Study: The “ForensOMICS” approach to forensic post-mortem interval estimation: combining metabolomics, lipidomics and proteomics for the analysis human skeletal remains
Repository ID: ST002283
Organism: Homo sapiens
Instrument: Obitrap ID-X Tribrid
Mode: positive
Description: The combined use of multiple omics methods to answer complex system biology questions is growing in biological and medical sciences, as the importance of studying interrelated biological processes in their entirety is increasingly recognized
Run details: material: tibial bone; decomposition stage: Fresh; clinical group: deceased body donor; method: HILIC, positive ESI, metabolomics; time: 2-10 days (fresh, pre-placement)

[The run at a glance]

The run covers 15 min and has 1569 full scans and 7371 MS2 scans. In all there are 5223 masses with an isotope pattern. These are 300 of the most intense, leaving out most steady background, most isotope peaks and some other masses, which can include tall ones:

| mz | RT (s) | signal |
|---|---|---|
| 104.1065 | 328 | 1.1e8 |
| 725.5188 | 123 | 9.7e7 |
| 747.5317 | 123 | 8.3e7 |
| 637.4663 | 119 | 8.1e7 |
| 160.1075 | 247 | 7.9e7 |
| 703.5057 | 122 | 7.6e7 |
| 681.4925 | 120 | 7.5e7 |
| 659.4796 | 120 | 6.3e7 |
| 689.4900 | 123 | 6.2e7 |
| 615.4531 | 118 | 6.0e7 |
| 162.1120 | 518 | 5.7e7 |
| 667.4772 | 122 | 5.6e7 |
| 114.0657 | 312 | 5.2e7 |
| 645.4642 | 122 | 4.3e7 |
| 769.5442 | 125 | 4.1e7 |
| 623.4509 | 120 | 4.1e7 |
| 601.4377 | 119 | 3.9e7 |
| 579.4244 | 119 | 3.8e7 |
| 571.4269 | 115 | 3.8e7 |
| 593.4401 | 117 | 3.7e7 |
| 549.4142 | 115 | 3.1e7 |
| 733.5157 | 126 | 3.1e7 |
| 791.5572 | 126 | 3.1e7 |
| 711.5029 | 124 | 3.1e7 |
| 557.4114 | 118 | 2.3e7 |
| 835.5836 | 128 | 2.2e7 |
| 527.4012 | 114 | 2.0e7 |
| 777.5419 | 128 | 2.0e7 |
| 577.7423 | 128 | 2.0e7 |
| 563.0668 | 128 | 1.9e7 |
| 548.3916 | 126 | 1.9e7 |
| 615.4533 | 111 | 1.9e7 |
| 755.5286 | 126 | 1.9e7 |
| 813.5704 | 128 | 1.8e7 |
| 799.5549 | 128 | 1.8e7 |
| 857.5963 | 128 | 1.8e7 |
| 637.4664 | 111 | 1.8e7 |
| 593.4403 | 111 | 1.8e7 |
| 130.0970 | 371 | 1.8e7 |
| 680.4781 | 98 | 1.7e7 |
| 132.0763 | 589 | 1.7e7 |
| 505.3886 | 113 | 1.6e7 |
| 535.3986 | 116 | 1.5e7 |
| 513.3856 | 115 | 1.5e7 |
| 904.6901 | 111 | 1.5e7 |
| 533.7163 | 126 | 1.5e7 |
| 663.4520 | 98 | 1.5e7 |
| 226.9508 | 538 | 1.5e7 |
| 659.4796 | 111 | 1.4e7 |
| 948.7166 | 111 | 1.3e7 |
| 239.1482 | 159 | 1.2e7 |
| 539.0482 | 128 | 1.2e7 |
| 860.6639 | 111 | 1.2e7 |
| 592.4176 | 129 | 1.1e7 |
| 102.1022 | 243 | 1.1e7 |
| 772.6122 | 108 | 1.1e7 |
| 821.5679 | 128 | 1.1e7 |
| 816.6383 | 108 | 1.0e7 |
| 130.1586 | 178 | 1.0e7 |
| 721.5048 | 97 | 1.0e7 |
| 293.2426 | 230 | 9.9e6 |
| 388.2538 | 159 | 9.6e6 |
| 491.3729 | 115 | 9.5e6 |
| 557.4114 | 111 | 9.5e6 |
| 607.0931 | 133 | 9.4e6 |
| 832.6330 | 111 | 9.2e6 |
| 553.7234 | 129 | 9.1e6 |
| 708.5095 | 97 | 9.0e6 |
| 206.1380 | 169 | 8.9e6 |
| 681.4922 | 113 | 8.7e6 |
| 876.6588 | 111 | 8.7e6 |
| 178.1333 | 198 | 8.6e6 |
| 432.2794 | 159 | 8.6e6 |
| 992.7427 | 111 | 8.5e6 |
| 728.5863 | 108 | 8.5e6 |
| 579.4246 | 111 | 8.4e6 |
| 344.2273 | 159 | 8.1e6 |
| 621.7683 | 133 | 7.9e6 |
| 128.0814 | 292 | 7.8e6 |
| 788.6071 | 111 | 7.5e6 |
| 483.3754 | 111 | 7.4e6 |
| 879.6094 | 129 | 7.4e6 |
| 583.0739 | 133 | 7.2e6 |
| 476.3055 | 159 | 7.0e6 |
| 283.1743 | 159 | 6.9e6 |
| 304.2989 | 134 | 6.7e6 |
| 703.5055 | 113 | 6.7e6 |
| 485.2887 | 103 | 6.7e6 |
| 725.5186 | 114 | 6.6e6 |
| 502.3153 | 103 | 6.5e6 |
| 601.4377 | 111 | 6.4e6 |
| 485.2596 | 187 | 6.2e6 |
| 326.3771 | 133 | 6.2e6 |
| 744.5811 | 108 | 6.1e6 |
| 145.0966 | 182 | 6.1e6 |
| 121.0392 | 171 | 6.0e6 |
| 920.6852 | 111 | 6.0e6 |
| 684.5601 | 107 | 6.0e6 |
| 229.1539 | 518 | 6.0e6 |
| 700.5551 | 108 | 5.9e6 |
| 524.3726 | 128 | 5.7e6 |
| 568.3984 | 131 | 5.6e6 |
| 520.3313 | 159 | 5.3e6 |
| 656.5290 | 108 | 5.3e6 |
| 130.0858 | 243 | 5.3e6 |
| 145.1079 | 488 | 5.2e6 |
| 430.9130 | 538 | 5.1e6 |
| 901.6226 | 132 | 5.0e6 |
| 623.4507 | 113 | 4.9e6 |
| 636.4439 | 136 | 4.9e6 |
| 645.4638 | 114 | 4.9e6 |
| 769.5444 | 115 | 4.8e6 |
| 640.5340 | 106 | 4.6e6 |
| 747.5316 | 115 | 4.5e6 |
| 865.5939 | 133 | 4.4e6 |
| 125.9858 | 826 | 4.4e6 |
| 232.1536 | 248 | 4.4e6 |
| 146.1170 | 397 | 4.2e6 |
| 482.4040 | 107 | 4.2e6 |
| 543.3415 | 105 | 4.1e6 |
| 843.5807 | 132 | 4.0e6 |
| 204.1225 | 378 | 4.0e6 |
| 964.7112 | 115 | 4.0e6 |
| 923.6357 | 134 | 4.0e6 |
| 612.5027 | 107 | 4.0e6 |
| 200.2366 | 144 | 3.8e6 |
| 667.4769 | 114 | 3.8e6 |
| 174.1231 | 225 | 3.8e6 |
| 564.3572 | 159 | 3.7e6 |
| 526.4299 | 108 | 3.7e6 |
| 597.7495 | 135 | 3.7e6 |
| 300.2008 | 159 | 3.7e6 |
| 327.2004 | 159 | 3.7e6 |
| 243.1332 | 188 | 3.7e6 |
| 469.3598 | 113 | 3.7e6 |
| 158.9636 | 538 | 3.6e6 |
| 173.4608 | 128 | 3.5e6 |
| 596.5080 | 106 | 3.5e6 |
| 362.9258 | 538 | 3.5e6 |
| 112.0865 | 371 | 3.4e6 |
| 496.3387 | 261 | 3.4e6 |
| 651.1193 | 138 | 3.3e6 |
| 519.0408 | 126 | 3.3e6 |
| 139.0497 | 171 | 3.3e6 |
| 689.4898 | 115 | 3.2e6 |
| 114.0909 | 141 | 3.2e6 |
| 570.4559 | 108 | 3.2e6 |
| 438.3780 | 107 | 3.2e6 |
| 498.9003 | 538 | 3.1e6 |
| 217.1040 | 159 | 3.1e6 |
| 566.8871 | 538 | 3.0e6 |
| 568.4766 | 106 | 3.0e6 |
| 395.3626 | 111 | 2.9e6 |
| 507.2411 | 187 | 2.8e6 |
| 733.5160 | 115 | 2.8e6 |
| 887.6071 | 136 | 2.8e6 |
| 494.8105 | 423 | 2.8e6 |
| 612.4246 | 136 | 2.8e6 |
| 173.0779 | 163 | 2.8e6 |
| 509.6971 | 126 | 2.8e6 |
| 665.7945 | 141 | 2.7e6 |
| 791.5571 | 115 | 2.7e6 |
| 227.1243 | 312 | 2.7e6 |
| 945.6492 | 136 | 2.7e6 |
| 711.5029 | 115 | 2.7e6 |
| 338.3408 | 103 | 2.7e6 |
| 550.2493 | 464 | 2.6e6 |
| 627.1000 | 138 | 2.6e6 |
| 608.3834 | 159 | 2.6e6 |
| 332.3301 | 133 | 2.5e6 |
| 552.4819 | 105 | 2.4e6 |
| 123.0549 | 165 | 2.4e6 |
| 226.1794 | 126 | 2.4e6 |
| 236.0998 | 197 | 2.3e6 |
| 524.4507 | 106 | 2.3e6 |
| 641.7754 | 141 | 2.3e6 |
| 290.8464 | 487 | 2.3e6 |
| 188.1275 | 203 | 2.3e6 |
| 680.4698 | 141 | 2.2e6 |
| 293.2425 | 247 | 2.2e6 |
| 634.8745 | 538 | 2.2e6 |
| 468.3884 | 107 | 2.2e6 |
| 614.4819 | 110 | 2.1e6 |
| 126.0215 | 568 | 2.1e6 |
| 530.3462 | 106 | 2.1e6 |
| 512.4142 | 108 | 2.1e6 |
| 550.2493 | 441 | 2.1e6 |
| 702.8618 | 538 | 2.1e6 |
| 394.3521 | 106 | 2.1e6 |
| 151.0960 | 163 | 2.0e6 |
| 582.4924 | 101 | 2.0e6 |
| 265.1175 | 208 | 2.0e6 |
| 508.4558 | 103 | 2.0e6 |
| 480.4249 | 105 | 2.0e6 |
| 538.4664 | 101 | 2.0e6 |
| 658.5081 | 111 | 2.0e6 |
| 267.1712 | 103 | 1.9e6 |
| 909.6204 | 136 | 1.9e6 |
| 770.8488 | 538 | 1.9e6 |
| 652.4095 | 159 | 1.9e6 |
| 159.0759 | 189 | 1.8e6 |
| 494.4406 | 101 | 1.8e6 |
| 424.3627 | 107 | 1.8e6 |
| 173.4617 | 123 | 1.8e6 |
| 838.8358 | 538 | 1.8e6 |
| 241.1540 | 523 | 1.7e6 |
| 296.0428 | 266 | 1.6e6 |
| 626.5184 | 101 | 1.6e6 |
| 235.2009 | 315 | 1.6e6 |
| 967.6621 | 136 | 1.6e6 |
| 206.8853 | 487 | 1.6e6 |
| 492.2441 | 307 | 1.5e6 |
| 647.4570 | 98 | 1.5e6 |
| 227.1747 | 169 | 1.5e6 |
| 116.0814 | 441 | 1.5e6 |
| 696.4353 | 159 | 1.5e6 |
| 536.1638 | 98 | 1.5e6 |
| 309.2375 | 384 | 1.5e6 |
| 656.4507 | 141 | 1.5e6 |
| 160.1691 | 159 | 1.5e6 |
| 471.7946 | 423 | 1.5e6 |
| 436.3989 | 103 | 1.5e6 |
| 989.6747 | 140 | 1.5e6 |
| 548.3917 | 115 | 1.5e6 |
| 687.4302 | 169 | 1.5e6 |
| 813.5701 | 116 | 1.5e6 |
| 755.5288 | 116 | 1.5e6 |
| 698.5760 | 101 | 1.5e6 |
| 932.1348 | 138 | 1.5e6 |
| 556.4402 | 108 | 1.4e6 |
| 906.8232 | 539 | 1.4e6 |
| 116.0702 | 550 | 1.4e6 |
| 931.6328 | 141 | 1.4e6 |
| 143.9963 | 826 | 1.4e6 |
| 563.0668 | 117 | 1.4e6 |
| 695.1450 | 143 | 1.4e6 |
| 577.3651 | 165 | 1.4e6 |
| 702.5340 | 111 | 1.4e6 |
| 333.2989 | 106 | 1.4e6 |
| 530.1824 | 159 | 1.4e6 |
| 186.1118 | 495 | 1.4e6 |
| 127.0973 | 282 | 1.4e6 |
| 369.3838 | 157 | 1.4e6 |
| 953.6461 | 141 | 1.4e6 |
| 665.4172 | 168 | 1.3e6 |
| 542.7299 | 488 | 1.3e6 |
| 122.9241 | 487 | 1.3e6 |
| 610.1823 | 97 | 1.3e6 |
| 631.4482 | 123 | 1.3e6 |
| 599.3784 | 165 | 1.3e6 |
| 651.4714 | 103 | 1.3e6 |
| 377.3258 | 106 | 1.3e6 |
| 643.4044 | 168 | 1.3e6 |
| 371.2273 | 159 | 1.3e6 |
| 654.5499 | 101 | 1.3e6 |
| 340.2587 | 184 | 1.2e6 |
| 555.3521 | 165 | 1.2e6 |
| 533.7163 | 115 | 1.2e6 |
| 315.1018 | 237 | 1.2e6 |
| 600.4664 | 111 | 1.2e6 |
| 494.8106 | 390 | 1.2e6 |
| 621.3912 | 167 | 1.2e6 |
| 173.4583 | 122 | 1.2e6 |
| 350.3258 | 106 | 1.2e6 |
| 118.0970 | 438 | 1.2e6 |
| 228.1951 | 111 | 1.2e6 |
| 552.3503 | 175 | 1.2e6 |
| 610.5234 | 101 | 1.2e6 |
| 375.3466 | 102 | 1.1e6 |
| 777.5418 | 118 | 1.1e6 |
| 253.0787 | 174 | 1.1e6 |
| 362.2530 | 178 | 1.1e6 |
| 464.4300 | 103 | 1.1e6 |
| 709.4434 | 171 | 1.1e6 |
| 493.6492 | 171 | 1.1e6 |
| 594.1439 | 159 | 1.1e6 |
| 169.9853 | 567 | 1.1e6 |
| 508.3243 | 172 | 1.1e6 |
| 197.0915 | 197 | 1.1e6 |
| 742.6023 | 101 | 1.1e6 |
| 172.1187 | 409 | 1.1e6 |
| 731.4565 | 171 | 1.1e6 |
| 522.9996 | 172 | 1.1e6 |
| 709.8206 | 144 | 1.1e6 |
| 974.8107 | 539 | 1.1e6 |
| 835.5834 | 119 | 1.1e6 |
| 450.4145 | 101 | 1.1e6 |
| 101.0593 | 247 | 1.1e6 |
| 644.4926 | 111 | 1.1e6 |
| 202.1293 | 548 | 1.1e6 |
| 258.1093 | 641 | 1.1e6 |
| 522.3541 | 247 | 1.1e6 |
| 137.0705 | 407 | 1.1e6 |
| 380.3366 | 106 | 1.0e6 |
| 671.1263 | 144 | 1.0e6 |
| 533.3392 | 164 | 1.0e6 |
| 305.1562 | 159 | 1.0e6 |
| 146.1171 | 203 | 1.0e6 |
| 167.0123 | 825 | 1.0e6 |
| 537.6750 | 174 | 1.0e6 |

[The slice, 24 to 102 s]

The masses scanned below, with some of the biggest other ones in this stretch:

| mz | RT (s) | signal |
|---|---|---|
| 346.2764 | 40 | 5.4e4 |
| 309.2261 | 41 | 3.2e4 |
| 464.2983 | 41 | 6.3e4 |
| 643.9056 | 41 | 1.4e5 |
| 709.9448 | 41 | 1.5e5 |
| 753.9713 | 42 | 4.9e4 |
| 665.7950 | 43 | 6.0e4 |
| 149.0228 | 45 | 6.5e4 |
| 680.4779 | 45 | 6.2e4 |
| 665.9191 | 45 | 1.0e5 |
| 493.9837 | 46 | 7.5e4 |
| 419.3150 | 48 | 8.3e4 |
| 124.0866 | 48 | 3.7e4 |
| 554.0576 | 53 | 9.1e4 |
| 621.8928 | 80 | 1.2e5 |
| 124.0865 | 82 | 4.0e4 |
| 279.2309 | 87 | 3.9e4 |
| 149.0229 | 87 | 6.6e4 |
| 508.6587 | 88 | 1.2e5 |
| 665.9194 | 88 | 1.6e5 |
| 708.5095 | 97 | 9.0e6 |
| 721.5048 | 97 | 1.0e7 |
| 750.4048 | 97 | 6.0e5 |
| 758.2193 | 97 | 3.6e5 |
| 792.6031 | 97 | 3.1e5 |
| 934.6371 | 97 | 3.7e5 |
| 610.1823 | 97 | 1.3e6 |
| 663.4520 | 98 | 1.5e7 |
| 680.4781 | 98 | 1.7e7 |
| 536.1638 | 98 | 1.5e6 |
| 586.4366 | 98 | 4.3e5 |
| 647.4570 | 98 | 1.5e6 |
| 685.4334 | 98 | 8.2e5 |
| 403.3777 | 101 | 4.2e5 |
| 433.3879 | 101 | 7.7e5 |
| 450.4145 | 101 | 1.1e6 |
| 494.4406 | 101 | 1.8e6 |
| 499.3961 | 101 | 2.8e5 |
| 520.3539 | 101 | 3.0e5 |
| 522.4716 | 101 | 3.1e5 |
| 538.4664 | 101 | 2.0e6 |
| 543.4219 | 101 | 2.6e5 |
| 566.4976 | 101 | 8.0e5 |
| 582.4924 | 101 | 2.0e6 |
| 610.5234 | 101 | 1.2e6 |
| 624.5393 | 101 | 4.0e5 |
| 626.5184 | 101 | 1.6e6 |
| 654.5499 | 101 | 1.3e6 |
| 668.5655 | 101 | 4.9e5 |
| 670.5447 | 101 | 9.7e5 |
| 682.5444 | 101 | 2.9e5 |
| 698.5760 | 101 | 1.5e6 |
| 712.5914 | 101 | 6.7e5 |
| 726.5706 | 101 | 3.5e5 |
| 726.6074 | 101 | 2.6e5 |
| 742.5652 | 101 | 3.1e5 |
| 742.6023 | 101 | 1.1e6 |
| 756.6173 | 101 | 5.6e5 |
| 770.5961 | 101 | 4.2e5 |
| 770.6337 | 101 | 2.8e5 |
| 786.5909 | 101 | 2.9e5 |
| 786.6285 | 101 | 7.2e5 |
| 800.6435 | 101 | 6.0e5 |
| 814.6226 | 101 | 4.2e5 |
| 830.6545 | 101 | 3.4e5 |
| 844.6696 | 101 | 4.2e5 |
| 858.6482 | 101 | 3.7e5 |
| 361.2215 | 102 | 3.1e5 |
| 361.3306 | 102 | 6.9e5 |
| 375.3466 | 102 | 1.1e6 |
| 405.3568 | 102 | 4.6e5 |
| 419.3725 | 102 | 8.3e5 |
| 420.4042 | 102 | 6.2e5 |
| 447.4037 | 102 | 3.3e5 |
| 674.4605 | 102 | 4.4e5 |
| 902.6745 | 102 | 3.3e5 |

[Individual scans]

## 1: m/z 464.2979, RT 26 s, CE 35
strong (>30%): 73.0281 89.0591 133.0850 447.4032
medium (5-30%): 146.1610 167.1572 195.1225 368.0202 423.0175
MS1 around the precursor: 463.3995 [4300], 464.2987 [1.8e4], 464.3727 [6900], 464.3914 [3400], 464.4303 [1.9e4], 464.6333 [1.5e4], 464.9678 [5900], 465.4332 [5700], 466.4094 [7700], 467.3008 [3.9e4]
Ion formula probably C26H42NO6+. This scan alone may not settle the call. Confidence 0.85. The spectrum may be mixed.
Peak assignments: m/z 195.1225 C8H19O5+; m/z 73.0281 C3H5O2+

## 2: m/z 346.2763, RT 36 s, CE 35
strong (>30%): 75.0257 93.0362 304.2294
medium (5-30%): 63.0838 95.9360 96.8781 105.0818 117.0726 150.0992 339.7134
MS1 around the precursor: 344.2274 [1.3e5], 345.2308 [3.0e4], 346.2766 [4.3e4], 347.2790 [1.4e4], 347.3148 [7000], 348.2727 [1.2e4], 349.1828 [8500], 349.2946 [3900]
Neutral losses: C3H6 to 304.2294. Tentative formulas, best first: C19H40NO2S+, score 0.14.

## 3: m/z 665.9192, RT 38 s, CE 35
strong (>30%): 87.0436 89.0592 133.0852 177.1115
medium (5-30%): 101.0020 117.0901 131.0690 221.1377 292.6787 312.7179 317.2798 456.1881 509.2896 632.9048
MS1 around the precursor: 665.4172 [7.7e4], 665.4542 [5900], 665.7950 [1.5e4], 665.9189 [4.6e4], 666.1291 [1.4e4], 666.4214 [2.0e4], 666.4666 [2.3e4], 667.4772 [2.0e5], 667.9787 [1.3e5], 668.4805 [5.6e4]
Unassigned. The spectrum may be mixed.

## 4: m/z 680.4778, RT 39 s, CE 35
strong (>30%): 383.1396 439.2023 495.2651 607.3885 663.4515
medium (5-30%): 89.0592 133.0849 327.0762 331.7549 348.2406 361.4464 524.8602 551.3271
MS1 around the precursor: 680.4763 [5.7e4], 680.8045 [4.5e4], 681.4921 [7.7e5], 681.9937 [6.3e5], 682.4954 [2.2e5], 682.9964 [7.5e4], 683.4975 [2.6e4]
Tentatively Tris(2,4-di-tert-butylphenyl)phosphate, CC(C)(C)c1ccc(OP(=O)(Oc2ccc(C(C)(C)C)cc2C(C)(C)C)Oc2ccc(C(C)(C)C)cc2C(C)(C)C)c(C(C)(C)C)c1 (C42H63O4P, [M+NH4]+). Confidence 0.51. Class: Organic phosphoric acids and derivatives.
Peak assignments: m/z 663.4515 C42H64O4P+; m/z 607.3885 C38H56O4P+; m/z 551.3271 C34H48O4P+; m/z 495.2651 C30H40O4P+; m/z 439.2023 C26H32O4P+; m/z 383.1396 C22H24O4P+; m/z 327.0762 C18H16O4P+
Structure candidates for C42H63O4P [M+NH4]+, most likely first: Tris(2,4-di-tert-butylphenyl)phosphate, CC(C)(C)c1ccc(OP(=O)(Oc2ccc(C(C)(C)C)cc2C(C)(C)C)Oc2ccc(C(C)(C)C)cc2C(C)(C)C)c(C(C)(C)C)c1: 0.51; not listed: 0.49

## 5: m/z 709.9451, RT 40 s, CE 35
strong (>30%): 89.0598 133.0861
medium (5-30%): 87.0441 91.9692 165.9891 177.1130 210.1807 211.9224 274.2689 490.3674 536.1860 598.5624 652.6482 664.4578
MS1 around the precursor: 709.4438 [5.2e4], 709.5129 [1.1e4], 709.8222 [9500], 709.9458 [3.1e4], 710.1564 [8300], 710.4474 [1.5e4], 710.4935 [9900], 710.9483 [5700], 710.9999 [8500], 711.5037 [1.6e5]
Not annotated. The spectrum may be mixed.

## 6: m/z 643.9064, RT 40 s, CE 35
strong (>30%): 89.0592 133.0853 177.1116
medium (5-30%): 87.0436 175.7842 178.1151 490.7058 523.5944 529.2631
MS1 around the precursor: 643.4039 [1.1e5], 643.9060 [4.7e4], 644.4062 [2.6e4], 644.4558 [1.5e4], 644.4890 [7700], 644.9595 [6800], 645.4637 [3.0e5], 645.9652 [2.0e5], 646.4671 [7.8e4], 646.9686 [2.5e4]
Not annotated. The spectrum may be mixed.

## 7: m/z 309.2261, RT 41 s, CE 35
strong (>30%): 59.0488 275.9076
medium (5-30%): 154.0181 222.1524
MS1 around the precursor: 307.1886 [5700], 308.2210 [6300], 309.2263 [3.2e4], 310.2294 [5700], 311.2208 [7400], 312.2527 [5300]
Tentatively PPG (5), CC(O)COC(C)COC(C)COC(C)COC(C)CO (C15H32O6, [M+H]+). Confidence 0.51.
Peak assignments: m/z 59.0488 C3H7O+
Structure candidates for C15H32O6 [M+H]+, most likely first: PPG (5), CC(O)COC(C)COC(C)COC(C)COC(C)CO: 0.51; not listed: 0.49

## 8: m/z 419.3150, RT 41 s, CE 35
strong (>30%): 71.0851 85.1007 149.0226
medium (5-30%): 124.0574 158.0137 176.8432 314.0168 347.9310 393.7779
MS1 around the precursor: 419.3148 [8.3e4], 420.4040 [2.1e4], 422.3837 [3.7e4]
Likely Diisononyl phthalate, CC(C)CCCCCCOC(=O)c1ccccc1C(=O)OCCCCCCC(C)C or a close isomer (C26H42O4, [M+H]+). Confidence 0.79. Class: Benzene and substituted derivatives.
Peak assignments: m/z 149.0226 C8H5O3+; m/z 85.1007 C6H13+; m/z 71.0851 C5H11+
Structure candidates for C26H42O4 [M+H]+, most likely first: Diisononyl phthalate, CC(C)CCCCCCOC(=O)c1ccccc1C(=O)OCCCCCCC(C)C: 0.32; Bis(3,5,5-trimethylhexyl) phthalate, CC(CCOC(=O)c1ccccc1C(=O)OCCC(C)CC(C)(C)C)CC(C)(C)C: 0.09; bis(2,4-dimethylheptyl) benzene-1,2-dicarboxylate, CCCC(C)CC(C)COC(=O)c1ccccc1C(=O)OCC(C)CC(C)CCC: 0.05; Dinonyl phthalate, CCCCCCCCCOC(=O)c1ccccc1C(=O)OCCCCCCCCC: 0.04; not listed: 0.50

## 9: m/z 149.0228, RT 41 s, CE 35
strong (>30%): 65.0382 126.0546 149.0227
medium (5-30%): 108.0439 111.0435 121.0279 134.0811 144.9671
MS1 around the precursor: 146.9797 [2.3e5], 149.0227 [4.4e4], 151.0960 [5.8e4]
Ion formula C8H5O3+; adduct and structure open.

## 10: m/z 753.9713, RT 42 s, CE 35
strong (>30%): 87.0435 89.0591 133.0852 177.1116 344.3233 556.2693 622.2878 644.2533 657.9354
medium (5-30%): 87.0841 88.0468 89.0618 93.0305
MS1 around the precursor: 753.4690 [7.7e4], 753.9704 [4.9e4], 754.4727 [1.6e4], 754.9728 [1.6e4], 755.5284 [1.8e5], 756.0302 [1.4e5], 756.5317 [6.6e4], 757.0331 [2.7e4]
Unknown. The spectrum may be mixed.

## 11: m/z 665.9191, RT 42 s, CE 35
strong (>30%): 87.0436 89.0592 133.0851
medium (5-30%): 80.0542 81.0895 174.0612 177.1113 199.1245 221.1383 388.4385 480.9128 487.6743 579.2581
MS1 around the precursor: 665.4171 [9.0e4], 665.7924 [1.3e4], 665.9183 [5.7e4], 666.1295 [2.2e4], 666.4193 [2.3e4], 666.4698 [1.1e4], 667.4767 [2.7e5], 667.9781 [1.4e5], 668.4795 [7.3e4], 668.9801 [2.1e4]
Unassigned. The spectrum may be mixed.

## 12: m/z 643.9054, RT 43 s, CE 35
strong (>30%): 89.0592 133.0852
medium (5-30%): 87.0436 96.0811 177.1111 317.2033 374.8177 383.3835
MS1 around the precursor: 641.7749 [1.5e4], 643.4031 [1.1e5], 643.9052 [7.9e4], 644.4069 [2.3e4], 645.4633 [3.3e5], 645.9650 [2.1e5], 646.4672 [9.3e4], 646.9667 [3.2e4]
Not annotated. The spectrum may be mixed.

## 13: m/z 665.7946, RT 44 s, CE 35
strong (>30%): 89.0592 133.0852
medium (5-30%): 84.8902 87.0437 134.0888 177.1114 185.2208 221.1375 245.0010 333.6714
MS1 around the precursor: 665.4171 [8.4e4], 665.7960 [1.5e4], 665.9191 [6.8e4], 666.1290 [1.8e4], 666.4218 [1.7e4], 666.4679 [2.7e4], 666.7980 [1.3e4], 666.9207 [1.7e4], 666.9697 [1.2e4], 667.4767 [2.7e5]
Unknown. The spectrum may be mixed.

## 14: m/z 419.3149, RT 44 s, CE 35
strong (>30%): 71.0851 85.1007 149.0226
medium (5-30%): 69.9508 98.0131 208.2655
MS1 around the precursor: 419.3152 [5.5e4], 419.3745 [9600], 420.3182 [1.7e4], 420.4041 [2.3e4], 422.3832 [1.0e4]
C26H43O4+; most likely C26H42O4 as [M+H]+. No structure assigned. Confidence 0.95. Class: Benzene and substituted derivatives.
Peak assignments: m/z 149.0226 C8H5O3+; m/z 85.1007 C6H13+; m/z 71.0851 C5H11+

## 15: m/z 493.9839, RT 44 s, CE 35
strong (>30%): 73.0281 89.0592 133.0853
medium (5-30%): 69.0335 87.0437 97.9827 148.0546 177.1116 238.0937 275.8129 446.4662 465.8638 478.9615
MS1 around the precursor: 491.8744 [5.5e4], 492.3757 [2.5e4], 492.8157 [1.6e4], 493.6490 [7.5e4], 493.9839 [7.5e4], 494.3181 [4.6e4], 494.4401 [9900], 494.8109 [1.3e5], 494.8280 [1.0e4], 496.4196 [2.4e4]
Not annotated. The spectrum may be mixed.

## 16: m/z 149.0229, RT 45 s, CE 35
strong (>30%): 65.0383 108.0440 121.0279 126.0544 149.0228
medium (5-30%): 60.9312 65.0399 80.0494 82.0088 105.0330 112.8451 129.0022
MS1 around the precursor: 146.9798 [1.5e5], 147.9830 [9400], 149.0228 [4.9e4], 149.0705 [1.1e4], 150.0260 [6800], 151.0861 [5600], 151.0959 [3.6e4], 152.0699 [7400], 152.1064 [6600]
Ion formula C8H5O3+; adduct and structure open.

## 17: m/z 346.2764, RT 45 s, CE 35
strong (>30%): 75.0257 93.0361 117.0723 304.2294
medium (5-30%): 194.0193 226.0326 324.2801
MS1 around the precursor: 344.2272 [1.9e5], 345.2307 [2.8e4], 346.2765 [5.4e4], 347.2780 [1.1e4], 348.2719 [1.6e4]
Neutral losses: C3H6 to 304.2294. Tentative formulas, best first: C19H40NO2S+, score 0.22.

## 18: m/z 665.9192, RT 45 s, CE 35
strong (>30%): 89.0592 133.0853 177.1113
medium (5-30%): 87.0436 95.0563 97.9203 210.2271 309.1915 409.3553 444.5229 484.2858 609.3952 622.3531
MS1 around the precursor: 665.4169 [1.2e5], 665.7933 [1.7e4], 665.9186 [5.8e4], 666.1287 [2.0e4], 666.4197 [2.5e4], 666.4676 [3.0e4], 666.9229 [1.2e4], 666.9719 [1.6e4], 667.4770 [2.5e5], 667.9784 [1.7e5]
No annotation. The spectrum may be mixed.

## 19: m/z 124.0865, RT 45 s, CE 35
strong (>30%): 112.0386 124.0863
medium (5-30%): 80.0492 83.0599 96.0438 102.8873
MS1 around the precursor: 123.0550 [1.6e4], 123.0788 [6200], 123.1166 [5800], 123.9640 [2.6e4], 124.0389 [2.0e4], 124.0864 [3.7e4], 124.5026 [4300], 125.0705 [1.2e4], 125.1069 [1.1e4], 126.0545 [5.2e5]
Ion formula probably C6H10N3+. The spectrum may be mixed.

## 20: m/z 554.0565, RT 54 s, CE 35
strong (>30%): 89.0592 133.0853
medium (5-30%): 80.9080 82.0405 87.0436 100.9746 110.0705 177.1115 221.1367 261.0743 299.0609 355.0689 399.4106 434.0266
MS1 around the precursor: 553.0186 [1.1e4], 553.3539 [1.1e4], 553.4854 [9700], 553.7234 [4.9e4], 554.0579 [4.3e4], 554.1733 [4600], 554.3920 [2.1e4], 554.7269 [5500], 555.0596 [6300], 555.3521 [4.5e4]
No annotation. The spectrum may be mixed.

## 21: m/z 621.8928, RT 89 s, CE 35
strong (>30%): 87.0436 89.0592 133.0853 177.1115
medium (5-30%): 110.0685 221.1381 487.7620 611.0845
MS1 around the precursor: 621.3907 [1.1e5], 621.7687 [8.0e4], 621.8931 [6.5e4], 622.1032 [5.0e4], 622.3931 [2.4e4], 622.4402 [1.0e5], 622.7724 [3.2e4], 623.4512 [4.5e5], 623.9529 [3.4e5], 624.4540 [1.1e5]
Unknown. The spectrum may be mixed.

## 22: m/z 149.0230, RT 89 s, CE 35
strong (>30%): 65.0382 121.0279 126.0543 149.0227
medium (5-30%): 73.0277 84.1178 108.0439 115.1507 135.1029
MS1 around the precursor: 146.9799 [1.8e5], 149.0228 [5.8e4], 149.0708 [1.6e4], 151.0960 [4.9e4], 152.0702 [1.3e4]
Ion formula C8H5O3+; adduct and structure open.

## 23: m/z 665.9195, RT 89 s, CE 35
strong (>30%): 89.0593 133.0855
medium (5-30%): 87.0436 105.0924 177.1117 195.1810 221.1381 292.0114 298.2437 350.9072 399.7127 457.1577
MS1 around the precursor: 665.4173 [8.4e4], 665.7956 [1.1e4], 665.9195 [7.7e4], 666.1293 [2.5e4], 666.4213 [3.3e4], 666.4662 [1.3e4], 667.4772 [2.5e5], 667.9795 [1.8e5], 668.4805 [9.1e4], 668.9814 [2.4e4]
Not annotated. The spectrum may be mixed.

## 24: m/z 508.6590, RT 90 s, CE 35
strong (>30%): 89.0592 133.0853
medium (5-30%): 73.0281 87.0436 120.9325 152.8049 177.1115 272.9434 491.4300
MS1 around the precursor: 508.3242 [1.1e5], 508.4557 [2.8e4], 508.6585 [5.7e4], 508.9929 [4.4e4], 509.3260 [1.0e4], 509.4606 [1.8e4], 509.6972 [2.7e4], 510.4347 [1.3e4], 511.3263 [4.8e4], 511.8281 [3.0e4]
No confident match or formula. The spectrum may be mixed.

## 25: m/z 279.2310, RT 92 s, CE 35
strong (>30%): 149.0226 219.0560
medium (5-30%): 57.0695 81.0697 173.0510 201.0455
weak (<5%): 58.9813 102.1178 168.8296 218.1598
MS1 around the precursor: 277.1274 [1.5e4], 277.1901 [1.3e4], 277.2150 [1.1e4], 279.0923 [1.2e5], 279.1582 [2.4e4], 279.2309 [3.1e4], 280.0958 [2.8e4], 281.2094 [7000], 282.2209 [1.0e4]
Ion formula C18H31O2+; adduct and structure open. This scan alone may not settle the call. Some main peaks are unassigned, so the spectrum may be mixed. The spectrum may be mixed.

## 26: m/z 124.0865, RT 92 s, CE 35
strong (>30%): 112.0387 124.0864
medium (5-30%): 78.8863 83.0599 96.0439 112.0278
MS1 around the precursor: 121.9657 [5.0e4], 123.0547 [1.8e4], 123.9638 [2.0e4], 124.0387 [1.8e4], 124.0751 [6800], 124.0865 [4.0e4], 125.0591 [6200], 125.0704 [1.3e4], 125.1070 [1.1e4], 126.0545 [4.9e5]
Ion formula C6H10N3+; adduct and structure open. This scan alone may not settle the call. The spectrum may be mixed.

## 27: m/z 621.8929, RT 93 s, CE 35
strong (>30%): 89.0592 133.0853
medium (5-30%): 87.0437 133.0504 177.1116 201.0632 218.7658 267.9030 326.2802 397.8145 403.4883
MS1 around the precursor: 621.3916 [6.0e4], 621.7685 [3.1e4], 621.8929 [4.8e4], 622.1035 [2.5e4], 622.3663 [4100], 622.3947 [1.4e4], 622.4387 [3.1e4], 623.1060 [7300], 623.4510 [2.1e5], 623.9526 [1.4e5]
Unknown. The spectrum may be mixed.

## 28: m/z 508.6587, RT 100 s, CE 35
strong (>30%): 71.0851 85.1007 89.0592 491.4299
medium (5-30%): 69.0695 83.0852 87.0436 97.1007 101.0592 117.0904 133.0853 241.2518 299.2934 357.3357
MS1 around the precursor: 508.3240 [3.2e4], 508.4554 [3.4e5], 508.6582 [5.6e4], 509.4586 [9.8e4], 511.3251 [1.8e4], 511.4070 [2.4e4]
No annotation. The spectrum may be mixed.

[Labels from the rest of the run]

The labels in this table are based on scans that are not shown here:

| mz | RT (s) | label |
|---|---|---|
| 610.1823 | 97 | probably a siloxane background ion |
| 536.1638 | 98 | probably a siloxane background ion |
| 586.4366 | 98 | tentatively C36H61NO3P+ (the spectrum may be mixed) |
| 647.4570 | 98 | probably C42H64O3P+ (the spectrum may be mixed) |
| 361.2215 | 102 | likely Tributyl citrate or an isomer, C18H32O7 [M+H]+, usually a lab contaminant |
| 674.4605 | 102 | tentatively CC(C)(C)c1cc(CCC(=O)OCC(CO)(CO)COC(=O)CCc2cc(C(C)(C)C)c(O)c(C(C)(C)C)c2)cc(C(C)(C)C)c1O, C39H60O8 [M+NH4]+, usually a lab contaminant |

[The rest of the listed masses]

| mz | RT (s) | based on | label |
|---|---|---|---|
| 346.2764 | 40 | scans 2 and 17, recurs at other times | not assigned (perhaps background, or a peak's tail) |
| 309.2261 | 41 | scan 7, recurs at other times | tentatively PPG (5), C15H32O6 [M+H]+, usually a lab contaminant (perhaps background, or a peak's tail) |
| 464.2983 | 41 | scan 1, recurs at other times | tentatively C26H42NO6+ (the spectrum may be mixed) (perhaps background, or a peak's tail) |
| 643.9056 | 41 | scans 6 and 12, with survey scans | probably an isotope peak of 643.4042 |
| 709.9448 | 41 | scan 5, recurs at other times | not assigned (perhaps background, or a peak's tail) |
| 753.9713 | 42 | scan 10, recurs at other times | not assigned (perhaps background, or a peak's tail) |
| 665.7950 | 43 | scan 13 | not assigned |
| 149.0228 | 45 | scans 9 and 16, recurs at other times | probably C8H5O3+ (perhaps background, or a peak's tail) |
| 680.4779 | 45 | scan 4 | tentatively Tris(2,4-di-tert-butylphenyl)phosphate, C42H63O4P [M+NH4]+, usually a lab contaminant |
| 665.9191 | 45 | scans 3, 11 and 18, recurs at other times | not assigned (perhaps background, or a peak's tail) |
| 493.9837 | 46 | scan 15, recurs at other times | not assigned (perhaps background, or a peak's tail) |
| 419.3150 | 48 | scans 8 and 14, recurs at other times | likely Diisononyl phthalate or an isomer, C26H42O4 [M+H]+, usually a lab contaminant (perhaps background, or a peak's tail) |
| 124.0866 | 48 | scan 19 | tentatively C6H10N3+ (the spectrum may be mixed) |
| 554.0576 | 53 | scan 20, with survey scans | probably an isotope peak of 553.7236 |
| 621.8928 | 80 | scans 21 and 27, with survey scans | probably an isotope peak of 621.3911 |
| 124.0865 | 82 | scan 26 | probably C6H10N3+ (the spectrum may be mixed) |
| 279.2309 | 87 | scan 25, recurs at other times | probably C18H31O2+ (the spectrum may be mixed) (perhaps background, or a peak's tail) |
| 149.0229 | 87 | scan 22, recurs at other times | probably C8H5O3+ (perhaps background, or a peak's tail) |
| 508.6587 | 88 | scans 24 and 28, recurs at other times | not assigned (perhaps background, or a peak's tail) |
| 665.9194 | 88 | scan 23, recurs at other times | not assigned (perhaps background, or a peak's tail) |
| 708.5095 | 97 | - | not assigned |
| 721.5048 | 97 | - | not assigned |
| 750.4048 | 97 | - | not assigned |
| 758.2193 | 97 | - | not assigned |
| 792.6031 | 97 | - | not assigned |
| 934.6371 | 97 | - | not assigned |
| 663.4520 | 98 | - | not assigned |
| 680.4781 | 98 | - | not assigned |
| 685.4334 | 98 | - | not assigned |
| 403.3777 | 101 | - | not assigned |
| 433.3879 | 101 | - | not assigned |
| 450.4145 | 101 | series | likely a PEG-type polymer or detergent, one of a series with steps of C2H4O |
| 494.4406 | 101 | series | likely a PEG-type polymer or detergent, one of a series with steps of C2H4O |
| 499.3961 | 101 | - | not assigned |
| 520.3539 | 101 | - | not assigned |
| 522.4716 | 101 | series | likely a PEG-type polymer or detergent, one of a series with steps of C2H4O |
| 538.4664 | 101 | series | likely a PEG-type polymer or detergent, one of a series with steps of C2H4O |
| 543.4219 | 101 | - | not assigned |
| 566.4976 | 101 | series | likely a PEG-type polymer or detergent, one of a series with steps of C2H4O |
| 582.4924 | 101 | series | likely a PEG-type polymer or detergent, one of a series with steps of C2H4O |
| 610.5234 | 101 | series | likely a PEG-type polymer or detergent, one of a series with steps of C2H4O |
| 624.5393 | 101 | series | likely a PEG-type polymer or detergent, one of a series with steps of C2H4O |
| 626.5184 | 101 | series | likely a PEG-type polymer or detergent, one of a series with steps of C2H4O |
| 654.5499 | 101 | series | likely a PEG-type polymer or detergent, one of a series with steps of C2H4O |
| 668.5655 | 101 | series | likely a PEG-type polymer or detergent, one of a series with steps of C2H4O |
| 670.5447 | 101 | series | likely a PEG-type polymer or detergent, one of a series with steps of C2H4O |
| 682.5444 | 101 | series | likely a PEG-type polymer or detergent, one of a series with steps of C2H4O |
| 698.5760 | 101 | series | likely a PEG-type polymer or detergent, one of a series with steps of C2H4O |
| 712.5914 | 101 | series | likely a PEG-type polymer or detergent, one of a series with steps of C2H4O |
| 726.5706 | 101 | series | likely a PEG-type polymer or detergent, one of a series with steps of C2H4O |
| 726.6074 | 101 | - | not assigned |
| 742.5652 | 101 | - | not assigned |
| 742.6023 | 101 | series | likely a PEG-type polymer or detergent, one of a series with steps of C2H4O |
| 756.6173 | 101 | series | likely a PEG-type polymer or detergent, one of a series with steps of C2H4O |
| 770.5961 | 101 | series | likely a PEG-type polymer or detergent, one of a series with steps of C2H4O |
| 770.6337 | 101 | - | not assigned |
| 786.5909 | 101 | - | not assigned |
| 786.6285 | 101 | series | likely a PEG-type polymer or detergent, one of a series with steps of C2H4O |
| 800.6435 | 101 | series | likely a PEG-type polymer or detergent, one of a series with steps of C2H4O |
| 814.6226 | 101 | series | likely a PEG-type polymer or detergent, one of a series with steps of C2H4O |
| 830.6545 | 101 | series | likely a PEG-type polymer or detergent, one of a series with steps of C2H4O |
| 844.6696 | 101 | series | likely a PEG-type polymer or detergent, one of a series with steps of C2H4O |
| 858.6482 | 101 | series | likely a PEG-type polymer or detergent, one of a series with steps of C2H4O |
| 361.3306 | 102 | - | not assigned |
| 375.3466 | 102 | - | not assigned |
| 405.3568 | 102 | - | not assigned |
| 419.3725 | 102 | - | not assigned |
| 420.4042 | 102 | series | likely a PEG-type polymer or detergent, one of a series with steps of C2H4O |
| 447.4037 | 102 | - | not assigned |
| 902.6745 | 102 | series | likely a PEG-type polymer or detergent, one of a series with steps of C2H4O |